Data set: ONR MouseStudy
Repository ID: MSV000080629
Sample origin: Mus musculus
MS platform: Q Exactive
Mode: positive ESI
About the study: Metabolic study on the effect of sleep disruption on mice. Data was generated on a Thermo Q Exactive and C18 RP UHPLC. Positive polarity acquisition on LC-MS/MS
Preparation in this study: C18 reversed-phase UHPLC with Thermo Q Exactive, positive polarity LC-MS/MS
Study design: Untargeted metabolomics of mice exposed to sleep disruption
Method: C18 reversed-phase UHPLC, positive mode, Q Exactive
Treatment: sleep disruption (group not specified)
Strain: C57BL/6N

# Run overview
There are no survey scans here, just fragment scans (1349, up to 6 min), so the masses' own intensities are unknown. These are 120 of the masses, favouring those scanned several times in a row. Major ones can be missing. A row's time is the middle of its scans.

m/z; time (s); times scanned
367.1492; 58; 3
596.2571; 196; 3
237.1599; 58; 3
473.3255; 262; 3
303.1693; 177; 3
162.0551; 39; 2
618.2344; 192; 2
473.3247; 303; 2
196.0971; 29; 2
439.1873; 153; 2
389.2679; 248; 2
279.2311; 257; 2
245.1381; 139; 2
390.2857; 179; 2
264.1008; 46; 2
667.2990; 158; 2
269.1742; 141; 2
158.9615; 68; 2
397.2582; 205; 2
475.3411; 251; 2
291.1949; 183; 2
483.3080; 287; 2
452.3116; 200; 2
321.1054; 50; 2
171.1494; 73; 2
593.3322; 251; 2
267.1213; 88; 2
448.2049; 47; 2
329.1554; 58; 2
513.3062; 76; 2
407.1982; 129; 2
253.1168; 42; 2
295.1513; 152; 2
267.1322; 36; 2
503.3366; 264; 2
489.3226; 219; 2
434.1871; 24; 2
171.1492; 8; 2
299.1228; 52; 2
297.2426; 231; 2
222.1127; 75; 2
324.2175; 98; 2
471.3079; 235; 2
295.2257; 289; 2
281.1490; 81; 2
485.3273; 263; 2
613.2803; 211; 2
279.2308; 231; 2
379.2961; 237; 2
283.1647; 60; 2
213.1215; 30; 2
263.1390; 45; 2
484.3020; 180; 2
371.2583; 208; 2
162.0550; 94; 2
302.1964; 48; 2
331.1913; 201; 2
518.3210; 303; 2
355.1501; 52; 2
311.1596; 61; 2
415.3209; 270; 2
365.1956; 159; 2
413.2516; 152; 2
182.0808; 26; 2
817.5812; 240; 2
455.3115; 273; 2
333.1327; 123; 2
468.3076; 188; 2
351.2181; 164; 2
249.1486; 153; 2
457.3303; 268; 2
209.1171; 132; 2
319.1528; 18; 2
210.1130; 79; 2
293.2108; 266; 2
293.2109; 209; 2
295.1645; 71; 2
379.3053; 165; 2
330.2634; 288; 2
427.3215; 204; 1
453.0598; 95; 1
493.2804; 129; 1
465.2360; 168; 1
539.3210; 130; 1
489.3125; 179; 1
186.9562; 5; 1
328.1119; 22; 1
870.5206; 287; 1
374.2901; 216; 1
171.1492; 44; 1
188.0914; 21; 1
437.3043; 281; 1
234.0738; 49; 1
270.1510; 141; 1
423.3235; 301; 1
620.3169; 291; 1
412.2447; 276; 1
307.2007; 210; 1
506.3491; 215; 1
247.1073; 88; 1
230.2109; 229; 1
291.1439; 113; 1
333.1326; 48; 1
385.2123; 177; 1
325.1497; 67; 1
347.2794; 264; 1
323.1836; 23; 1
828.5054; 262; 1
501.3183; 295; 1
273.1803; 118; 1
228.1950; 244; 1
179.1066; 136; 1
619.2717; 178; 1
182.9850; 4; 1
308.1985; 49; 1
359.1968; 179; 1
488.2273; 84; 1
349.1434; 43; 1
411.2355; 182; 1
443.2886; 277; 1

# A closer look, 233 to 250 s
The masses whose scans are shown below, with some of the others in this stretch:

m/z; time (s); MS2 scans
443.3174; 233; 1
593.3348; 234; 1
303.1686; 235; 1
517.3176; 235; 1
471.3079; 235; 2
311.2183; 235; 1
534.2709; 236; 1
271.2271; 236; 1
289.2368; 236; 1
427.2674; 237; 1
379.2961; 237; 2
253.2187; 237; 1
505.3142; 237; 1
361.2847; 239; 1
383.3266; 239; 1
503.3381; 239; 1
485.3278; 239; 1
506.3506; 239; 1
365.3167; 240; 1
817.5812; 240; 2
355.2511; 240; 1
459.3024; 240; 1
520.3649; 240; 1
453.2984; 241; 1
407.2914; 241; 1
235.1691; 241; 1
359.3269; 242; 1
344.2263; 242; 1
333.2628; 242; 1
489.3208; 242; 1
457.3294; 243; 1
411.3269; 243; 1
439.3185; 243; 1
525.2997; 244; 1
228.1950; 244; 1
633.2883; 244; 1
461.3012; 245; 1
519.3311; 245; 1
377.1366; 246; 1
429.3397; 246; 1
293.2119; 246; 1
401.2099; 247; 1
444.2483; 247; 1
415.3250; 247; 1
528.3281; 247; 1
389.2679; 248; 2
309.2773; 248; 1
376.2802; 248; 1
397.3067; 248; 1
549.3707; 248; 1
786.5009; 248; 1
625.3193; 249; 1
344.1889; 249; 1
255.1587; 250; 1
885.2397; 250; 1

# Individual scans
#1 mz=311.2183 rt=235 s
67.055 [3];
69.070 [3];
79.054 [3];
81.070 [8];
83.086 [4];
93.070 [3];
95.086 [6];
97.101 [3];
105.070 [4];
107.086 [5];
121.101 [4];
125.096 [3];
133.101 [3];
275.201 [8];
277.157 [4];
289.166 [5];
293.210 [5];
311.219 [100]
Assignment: Mass differences fit H2O to 293.210. By mass alone: 107.086 C8H11+, 105.070 C8H9+, 97.101 C7H13+, 95.086 C7H11+, 93.070 C7H9+, 83.086 C6H11+, 81.070 C6H9+, 79.054 C6H7+, 69.070 C5H9+, 67.055 C5H7+.

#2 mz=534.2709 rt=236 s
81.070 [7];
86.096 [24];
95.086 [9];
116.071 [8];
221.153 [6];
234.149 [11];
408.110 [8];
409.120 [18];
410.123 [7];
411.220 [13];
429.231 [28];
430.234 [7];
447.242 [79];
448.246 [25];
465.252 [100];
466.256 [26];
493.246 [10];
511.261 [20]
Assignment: Candidate ion formulas, none certain: C25H44NO9S+ 0.09. By mass alone: 116.071 C5H10NO2+, 95.086 C7H11+, 86.096 C5H12N+, 81.070 C6H9+.

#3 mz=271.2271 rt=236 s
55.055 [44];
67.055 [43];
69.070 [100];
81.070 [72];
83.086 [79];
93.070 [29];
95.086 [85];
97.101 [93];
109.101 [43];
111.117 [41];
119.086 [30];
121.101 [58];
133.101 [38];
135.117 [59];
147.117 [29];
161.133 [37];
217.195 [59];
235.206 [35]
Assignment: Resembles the [M+H]+ spectrum of Nephrosteranic acid (CCCCCCCCCCCC1OC(=O)C(C)C1C(=O)O, m/z 299.2217); the precursor differs by -CO. (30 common, 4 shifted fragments) So [M+H]+ of C16H30O3. The formula is firmer than the structure.
Annotated peaks: 235.206 = C16H27O+; 217.195 = C16H25+; 147.117 = C11H15+; 135.117 = C10H15+; 119.086 = C9H11+; 109.101 = C8H13+; 97.101 = C7H13+; 95.086 = C7H11+; 93.070 = C7H9+; 83.086 = C6H11+; 81.070 = C6H9+; 69.070 = C5H9+; 67.055 = C5H7+; 55.055 = C4H7+

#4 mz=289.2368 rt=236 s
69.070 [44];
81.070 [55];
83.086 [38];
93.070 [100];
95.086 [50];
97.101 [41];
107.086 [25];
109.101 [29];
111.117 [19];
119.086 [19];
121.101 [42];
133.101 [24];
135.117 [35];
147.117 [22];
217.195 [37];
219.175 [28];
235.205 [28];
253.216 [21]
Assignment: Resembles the [M+H]+ spectrum of FA 18:1;O2 (m/z 315.2530); the precursor differs by -C2H2. (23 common, 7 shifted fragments) Ion C16H33O4+, neutral C16H32O4. The link is tentative.
Annotated peaks: 253.216 = C16H29O2+; 235.205 = C16H27O+; 147.117 = C11H15+; 135.117 = C10H15+; 119.086 = C9H11+; 111.117 = C8H15+; 109.101 = C8H13+; 107.086 = C8H11+; 97.101 = C7H13+; 95.086 = C7H11+; 93.070 = C7H9+; 83.086 = C6H11+; 81.070 = C6H9+; 69.070 = C5H9+

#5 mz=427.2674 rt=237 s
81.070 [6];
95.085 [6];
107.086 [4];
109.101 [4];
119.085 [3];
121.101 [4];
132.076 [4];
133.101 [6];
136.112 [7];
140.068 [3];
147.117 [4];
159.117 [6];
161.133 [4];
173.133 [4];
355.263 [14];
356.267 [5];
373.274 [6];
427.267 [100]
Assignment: Best ion formula, uncertain: C21H40NaO7+. Another ion of the same compound would help confirm this. (p = 0.68).
Annotated peaks: 427.267 = C21H40NaO7+ (precursor); 173.133 = C13H17+; 161.133 = C12H17+; 159.117 = C12H15+; 147.117 = C11H15+; 119.085 = C9H11+; 109.101 = C8H13+; 107.086 = C8H11+; 95.085 = C7H11+; 81.070 = C6H9+

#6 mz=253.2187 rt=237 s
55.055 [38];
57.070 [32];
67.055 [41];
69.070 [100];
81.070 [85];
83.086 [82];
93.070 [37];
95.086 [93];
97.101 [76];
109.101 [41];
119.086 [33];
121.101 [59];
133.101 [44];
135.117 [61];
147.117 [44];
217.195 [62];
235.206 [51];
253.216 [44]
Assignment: By mass alone: 57.070 C4H9+, 55.055 C4H7+.

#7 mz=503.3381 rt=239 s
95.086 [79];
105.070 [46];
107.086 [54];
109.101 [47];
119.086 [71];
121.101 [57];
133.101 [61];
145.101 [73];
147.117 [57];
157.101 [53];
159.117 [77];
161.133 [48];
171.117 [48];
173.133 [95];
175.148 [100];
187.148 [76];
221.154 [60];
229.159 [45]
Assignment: [M+H]+ of C30H46O6; a weak lead is ilexgeninA, CC1CCC2(C(=O)O)CCC3(C)C(=CCC4C5(C)CCC(O)C(C)(C(=O)O)C5CCC43C)C2C1(C)O or something close to it. (p = 0.55). Class: Prenol lipids.
Annotated peaks: 229.159 = C16H21O+; 221.154 = C14H21O2+; 187.148 = C14H19+; 175.148 = C13H19+; 173.133 = C13H17+; 171.117 = C13H15+; 161.133 = C12H17+; 159.117 = C12H15+; 157.101 = C12H13+; 147.117 = C11H15+; 145.101 = C11H13+; 119.086 = C9H11+; 109.101 = C8H13+; 107.086 = C8H11+; 105.070 = C8H9+; 95.086 = C7H11+

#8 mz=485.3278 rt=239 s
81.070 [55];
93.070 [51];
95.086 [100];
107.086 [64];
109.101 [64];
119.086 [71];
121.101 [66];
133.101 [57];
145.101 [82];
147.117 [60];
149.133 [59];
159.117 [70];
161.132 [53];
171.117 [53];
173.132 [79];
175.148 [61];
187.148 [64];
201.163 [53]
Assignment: Appears at about the same time as scan 7, and the two masses fit one molecule, C30H46O6, as [M+H]+ there and [M+H-H2O]+ here. The ion is then C30H45O5+.
Annotated peaks: 201.163 = C15H21+; 187.148 = C14H19+; 175.148 = C13H19+; 173.132 = C13H17+; 171.117 = C13H15+; 161.132 = C12H17+; 159.117 = C12H15+; 149.133 = C11H17+; 147.117 = C11H15+; 145.101 = C11H13+; 119.086 = C9H11+; 109.101 = C8H13+; 107.086 = C8H11+; 95.086 = C7H11+; 93.070 = C7H9+; 81.070 = C6H9+

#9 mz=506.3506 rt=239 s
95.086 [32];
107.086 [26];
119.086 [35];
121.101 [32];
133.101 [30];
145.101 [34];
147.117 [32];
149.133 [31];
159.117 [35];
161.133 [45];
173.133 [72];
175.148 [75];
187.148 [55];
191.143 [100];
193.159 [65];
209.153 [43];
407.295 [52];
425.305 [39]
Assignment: C29H48NO6+; most likely C29H44O6 as [M+NH4]+. No structure assigned. This scan alone may not settle the call. (p = 0.74).
Annotated peaks: 425.305 = C28H41O3+; 407.295 = C28H39O2+; 209.153 = C13H21O2+; 193.159 = C13H21O+; 191.143 = C13H19O+; 187.148 = C14H19+; 175.148 = C13H19+; 173.133 = C13H17+; 161.133 = C12H17+; 159.117 = C12H15+; 149.133 = C11H17+; 147.117 = C11H15+; 145.101 = C11H13+; 119.086 = C9H11+; 107.086 = C8H11+; 95.086 = C7H11+

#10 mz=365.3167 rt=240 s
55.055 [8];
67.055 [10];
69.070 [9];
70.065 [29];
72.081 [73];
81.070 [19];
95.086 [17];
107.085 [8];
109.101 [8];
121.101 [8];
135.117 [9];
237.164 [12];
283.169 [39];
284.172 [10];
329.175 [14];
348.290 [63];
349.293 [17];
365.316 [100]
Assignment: A weak lead: FA 18:3;O amide of putrescine, C22H40N2O2, [M+H]+. (p = 0.82).
Annotated peaks: 365.316 = C22H41N2O2+ (precursor); 348.290 = C22H38NO2+; 135.117 = C10H15+; 109.101 = C8H13+; 107.085 = C8H11+; 95.086 = C7H11+; 81.070 = C6H9+; 72.081 = C4H10N+; 70.065 = C4H8N+; 69.070 = C5H9+; 67.055 = C5H7+; 55.055 = C4H7+

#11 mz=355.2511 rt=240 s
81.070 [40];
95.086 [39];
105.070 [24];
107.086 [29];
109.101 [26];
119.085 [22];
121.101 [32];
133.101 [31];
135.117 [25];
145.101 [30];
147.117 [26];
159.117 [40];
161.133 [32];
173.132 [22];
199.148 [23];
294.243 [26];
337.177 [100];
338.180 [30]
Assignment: By mass alone: 161.133 C12H17+, 147.117 C11H15+, 145.101 C11H13+, 135.117 C10H15+, 119.085 C9H11+, 109.101 C8H13+, 107.086 C8H11+, 105.070 C8H9+, 95.086 C7H11+, 81.070 C6H9+.

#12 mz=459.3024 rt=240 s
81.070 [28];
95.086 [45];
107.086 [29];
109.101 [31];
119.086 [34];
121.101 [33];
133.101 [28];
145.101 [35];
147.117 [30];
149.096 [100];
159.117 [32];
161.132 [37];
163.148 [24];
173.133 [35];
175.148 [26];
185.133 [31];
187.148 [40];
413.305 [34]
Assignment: Candidate ion formulas, none certain: C28H44O3P+ 0.18; C23H43N2O7+ 0.09; C30H39N2O2+ 0.09. By mass alone: 173.133 C13H17+, 163.148 C12H19+, 161.132 C12H17+, 159.117 C12H15+, 147.117 C11H15+, 145.101 C11H13+, 119.086 C9H11+, 109.101 C8H13+, 107.086 C8H11+, 95.086 C7H11+, 81.070 C6H9+.

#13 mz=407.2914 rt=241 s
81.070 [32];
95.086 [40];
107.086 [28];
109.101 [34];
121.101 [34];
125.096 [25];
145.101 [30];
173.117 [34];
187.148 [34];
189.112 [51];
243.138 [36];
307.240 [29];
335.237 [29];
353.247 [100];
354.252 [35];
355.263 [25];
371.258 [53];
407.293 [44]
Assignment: Best ion formula, uncertain: C28H39O2+. Another ion of the same compound would help confirm this. (p = 0.57).
Annotated peaks: 407.293 = C28H39O2+ (precursor); 355.263 = C24H35O2+; 353.247 = C24H33O2+; 335.237 = C24H31O+; 307.240 = C23H31+; 243.138 = C16H19O2+; 187.148 = C14H19+; 145.101 = C11H13+; 125.096 = C8H13O+; 109.101 = C8H13+; 107.086 = C8H11+; 95.086 = C7H11+; 81.070 = C6H9+

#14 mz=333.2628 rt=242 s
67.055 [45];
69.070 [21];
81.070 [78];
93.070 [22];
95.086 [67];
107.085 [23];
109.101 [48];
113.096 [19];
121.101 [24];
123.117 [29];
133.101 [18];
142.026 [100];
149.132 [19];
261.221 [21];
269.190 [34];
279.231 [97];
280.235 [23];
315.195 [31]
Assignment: C18H37O5+; most likely C18H36O5 as [M+H]+. No structure assigned. (p = 0.95). Class: Fatty Acyls.
Structure candidates for C18H36O5 [M+H]+, most likely first: CCCCCC(O)C(O)CC(O)CCCCCCCCC(=O)O (in silico): 0.05; 9,10,13-trihydroxystearic acid, CCCCCC(O)CCC(O)C(O)CCCCCCCC(=O)O: 0.04; 9,12,13-trihydroxyoctadecanoic acid, CCCCCC(O)C(O)CCC(O)CCCCCCCC(=O)O (in silico): 0.03; not listed: 0.88
Annotated peaks: 279.231 = C18H31O2+; 261.221 = C18H29O+; 149.132 = C11H17+; 123.117 = C9H15+; 113.096 = C7H13O+; 109.101 = C8H13+; 107.085 = C8H11+; 95.086 = C7H11+; 93.070 = C7H9+; 81.070 = C6H9+; 69.070 = C5H9+; 67.055 = C5H7+

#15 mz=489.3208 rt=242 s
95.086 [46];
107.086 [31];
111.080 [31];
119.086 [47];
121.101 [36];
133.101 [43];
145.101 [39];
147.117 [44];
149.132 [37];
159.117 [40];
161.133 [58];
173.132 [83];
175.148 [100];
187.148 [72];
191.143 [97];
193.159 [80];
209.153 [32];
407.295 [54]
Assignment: Elutes with scan 9, and the two masses fit one molecule, C29H44O6, as [M+NH4]+ there and [M+H]+ here. From this scan alone: By mass alone: 173.132 C13H17+, 161.133 C12H17+, 159.117 C12H15+, 149.132 C11H17+, 147.117 C11H15+, 145.101 C11H13+, 119.086 C9H11+, 107.086 C8H11+, 95.086 C7H11+.

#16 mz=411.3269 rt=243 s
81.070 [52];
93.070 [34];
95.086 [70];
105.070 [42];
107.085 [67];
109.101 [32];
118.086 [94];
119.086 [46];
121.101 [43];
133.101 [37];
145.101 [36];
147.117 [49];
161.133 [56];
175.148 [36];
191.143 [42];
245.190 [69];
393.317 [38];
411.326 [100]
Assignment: Composition C28H43O2+; not identified further. (p = 0.99).
Annotated peaks: 411.326 = C28H43O2+ (precursor); 393.317 = C28H41O+; 245.190 = C17H25O+; 191.143 = C13H19O+; 175.148 = C13H19+; 161.133 = C12H17+; 147.117 = C11H15+; 145.101 = C11H13+; 119.086 = C9H11+; 109.101 = C8H13+; 107.085 = C8H11+; 105.070 = C8H9+; 95.086 = C7H11+; 93.070 = C7H9+; 81.070 = C6H9+

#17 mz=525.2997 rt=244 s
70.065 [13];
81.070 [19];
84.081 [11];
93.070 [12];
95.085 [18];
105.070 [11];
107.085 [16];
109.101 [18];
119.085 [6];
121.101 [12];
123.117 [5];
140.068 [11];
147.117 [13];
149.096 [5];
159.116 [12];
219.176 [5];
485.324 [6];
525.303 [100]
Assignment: By mass alone: 147.117 C11H15+, 123.117 C9H15+, 119.085 C9H11+, 109.101 C8H13+, 107.085 C8H11+, 105.070 C8H9+, 95.085 C7H11+, 93.070 C7H9+, 84.081 C5H10N+, 81.070 C6H9+, 70.065 C4H8N+.

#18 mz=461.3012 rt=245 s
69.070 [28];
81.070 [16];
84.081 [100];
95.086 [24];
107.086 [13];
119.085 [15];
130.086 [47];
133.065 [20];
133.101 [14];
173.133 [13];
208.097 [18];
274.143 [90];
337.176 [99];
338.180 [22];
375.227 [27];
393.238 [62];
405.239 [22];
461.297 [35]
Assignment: C26H41N2O5+; most likely C26H40N2O5 as [M+H]+. No structure assigned. (p = 0.87).
Annotated peaks: 461.297 = C26H41N2O5+ (precursor); 405.239 = C22H33N2O5+; 393.238 = C21H33N2O5+; 375.227 = C21H31N2O4+; 337.176 = C17H25N2O5+; 274.143 = C16H20NO3+; 208.097 = C11H14NO3+; 173.133 = C13H17+; 133.065 = C9H9O+; 130.086 = C6H12NO2+; 119.085 = C9H11+; 107.086 = C8H11+; 95.086 = C7H11+; 84.081 = C5H10N+; 81.070 = C6H9+; 69.070 = C5H9+

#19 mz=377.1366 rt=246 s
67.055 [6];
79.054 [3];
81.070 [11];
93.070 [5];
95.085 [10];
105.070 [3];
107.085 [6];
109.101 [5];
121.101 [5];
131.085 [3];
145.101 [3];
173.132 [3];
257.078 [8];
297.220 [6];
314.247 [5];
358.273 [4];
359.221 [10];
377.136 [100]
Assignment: C21H22NaO5+; most likely C21H22O5 as [M+Na]+. No structure assigned. This scan alone may not settle the call. (p = 0.72).
Annotated peaks: 377.136 = C21H22NaO5+ (precursor); 257.078 = C13H14NaO4+; 173.132 = C13H17+; 145.101 = C11H13+; 131.085 = C10H11+; 109.101 = C8H13+; 107.085 = C8H11+; 105.070 = C8H9+; 95.085 = C7H11+; 93.070 = C7H9+; 81.070 = C6H9+; 79.054 = C6H7+; 67.055 = C5H7+

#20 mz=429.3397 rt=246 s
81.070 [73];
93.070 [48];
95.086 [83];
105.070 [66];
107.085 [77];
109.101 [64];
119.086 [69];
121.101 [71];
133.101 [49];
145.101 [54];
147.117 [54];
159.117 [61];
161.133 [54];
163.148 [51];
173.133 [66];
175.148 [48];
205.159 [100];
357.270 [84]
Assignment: By mass alone: 173.133 C13H17+, 163.148 C12H19+, 161.133 C12H17+, 159.117 C12H15+, 147.117 C11H15+, 145.101 C11H13+, 119.086 C9H11+, 109.101 C8H13+, 107.085 C8H11+, 105.070 C8H9+, 95.086 C7H11+, 93.070 C7H9+, 81.070 C6H9+.

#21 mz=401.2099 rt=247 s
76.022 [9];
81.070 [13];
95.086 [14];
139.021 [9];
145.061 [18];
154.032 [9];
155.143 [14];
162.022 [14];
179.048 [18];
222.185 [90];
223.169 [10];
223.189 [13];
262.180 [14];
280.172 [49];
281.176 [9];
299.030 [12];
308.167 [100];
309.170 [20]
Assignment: C19H33N2O5S+; most likely C19H32N2O5S as [M+H]+. No structure assigned. (p = 0.79). Class: Carboxylic acids and derivatives.
Annotated peaks: 308.167 = C17H26NO2S+; 280.172 = C16H26NOS+; 262.180 = C16H24NO2+; 223.169 = C14H23O2+; 222.185 = C14H24NO+; 162.022 = C5H8NO3S+; 155.143 = C10H19O+; 154.032 = C7H8NOS+; 145.061 = C5H9N2O3+; 139.021 = C7H7OS+; 95.086 = C7H11+; 81.070 = C6H9+; 76.022 = C2H6NS+

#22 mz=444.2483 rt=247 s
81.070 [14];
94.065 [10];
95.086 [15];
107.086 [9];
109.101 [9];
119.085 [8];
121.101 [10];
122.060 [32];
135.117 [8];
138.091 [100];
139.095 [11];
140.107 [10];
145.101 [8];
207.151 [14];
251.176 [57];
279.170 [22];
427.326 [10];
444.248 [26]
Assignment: Candidate ion formulas, none certain: C24H34N3O5+ 0.20. By mass alone: 145.101 C11H13+, 135.117 C10H15+, 119.085 C9H11+, 109.101 C8H13+, 107.086 C8H11+, 95.086 C7H11+, 94.065 C6H8N+, 81.070 C6H9+.

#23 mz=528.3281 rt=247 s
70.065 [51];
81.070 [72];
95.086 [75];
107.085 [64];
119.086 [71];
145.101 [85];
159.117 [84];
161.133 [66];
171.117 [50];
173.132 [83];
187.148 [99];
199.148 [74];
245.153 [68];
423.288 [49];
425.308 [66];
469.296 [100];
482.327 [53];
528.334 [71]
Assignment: C31H46NO6+; most likely C31H45NO6 as [M+H]+. No structure assigned. (p = 0.84).
Annotated peaks: 528.334 = C31H46NO6+ (precursor); 482.327 = C30H44NO4+; 469.296 = C29H41O5+; 425.308 = C28H41O3+; 423.288 = C28H39O3+; 245.153 = C16H21O2+; 199.148 = C15H19+; 187.148 = C14H19+; 173.132 = C13H17+; 171.117 = C13H15+; 161.133 = C12H17+; 159.117 = C12H15+; 145.101 = C11H13+; 119.086 = C9H11+; 107.085 = C8H11+; 95.086 = C7H11+; 81.070 = C6H9+; 70.065 = C4H8N+

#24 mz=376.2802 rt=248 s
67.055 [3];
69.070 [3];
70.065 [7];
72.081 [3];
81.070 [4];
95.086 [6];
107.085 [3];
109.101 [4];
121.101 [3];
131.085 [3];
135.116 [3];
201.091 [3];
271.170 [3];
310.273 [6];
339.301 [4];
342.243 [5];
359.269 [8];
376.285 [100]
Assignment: Best ion formula, uncertain: C23H38NO3+. (p = 0.79).
Annotated peaks: 376.285 = C23H38NO3+ (precursor); 342.243 = C22H32NO2+; 310.273 = C19H36NO2+; 201.091 = C13H13O2+; 135.116 = C10H15+; 131.085 = C10H11+; 109.101 = C8H13+; 107.085 = C8H11+; 95.086 = C7H11+; 81.070 = C6H9+; 72.081 = C4H10N+; 70.065 = C4H8N+; 69.070 = C5H9+; 67.055 = C5H7+

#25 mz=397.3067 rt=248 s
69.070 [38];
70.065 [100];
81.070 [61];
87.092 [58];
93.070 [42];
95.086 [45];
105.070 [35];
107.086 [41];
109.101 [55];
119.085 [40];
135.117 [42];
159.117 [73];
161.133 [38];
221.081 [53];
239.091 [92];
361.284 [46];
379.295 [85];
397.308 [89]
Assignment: Mass differences fit H2O to 379.295, 2 H2O to 361.284. By mass alone: 161.133 C12H17+, 159.117 C12H15+, 135.117 C10H15+, 119.085 C9H11+, 109.101 C8H13+, 107.086 C8H11+, 105.070 C8H9+, 95.086 C7H11+, 93.070 C7H9+, 87.092 C4H11N2+, 81.070 C6H9+, 70.065 C4H8N+, 69.070 C5H9+.

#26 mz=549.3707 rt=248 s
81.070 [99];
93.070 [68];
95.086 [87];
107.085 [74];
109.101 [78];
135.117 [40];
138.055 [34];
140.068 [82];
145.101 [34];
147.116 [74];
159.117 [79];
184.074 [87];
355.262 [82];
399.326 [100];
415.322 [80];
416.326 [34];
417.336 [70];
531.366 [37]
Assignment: By mass alone: 159.117 C12H15+, 145.101 C11H13+, 135.117 C10H15+, 109.101 C8H13+, 107.085 C8H11+, 95.086 C7H11+, 93.070 C7H9+, 81.070 C6H9+.

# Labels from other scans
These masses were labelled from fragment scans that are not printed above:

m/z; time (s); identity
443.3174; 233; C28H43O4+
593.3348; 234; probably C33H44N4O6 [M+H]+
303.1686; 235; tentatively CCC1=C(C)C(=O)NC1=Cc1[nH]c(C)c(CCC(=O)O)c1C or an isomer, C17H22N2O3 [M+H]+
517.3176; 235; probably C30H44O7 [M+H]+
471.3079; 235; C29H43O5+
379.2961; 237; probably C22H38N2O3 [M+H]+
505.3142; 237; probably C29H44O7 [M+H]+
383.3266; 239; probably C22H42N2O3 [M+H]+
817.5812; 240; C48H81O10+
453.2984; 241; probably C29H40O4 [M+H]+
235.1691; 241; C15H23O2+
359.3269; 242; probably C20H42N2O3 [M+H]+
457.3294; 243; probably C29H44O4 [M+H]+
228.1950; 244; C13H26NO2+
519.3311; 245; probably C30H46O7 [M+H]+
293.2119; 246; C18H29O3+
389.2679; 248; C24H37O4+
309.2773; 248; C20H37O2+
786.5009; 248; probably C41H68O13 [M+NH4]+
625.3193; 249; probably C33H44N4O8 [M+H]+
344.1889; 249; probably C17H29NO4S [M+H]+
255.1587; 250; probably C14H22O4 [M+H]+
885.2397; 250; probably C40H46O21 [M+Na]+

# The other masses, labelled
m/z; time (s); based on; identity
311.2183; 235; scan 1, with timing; probably [M+Na]+ of the molecule that gives 289.2368 (C16H32O4)
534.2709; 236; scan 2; unlabelled
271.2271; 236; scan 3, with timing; probably [M+H-H2O]+ of the molecule that gives 289.2368 (C16H32O4)
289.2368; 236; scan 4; probably C16H32O4 [M+H]+
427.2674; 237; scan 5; tentatively C21H40NaO7+
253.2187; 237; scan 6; unlabelled
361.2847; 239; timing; probably [M+H-H2O]+ of the molecule that gives 379.2961 (C22H38N2O3)
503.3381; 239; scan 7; tentatively ilexgeninA or an isomer, C30H46O6 [M+H]+
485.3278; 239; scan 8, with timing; probably [M+H-H2O]+ of the molecule that gives 503.3381 (tentatively ilexgeninA or an isomer)
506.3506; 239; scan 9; probably C29H44O6 [M+NH4]+
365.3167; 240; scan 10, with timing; tentatively FA 18:3;O amide of putrescine, C22H40N2O2 [M+H]+, though it may just be [M+H-H2O]+ of the molecule that gives 383.3266 (C22H42N2O3)
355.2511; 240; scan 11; unlabelled
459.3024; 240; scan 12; unlabelled
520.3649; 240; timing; probably [M+NH4]+ of the molecule that gives 503.3381 (tentatively ilexgeninA or an isomer)
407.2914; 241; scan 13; tentatively C28H39O2+
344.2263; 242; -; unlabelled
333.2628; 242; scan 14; probably C18H36O5 [M+H]+
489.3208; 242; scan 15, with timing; probably [M+H]+ of the molecule that gives 506.3506 (C29H44O6)
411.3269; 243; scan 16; C28H43O2+
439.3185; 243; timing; probably [M+H-H2O]+ of the molecule that gives 457.3294 (C29H44O4)
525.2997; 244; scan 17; unlabelled
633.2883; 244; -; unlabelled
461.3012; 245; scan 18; probably C26H40N2O5 [M+H]+
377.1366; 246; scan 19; probably C21H22O5 [M+Na]+
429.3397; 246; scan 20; unlabelled
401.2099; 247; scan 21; probably C19H32N2O5S [M+H]+
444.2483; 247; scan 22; unlabelled
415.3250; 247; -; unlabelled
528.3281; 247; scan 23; probably C31H45NO6 [M+H]+
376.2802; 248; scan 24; tentatively C23H38NO3+
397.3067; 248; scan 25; unlabelled
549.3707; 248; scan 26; unlabelled

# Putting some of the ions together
- At 236 s, 3 masses probably come from one molecule, C16H32O4: 289.2368 [M+H]+, 311.2183 [M+Na]+ and 271.2271 [M+H-H2O]+.
- At 237 s, 2 masses probably come from one molecule, C22H38N2O3: 379.2961 [M+H]+ and 361.2847 [M+H-H2O]+.
- At 239 s, 3 masses probably come from one molecule, tentatively ilexgeninA or an isomer (C30H46O6): 503.3381 [M+H]+, 520.3649 [M+NH4]+ and 485.3278 [M+H-H2O]+.
- At 239 s, 2 masses probably come from one molecule, C29H44O6: 506.3506 [M+NH4]+ and 489.3208 [M+H]+.
- At 243 s, 2 masses probably come from one molecule, C29H44O4: 457.3294 [M+H]+ and 439.3185 [M+H-H2O]+.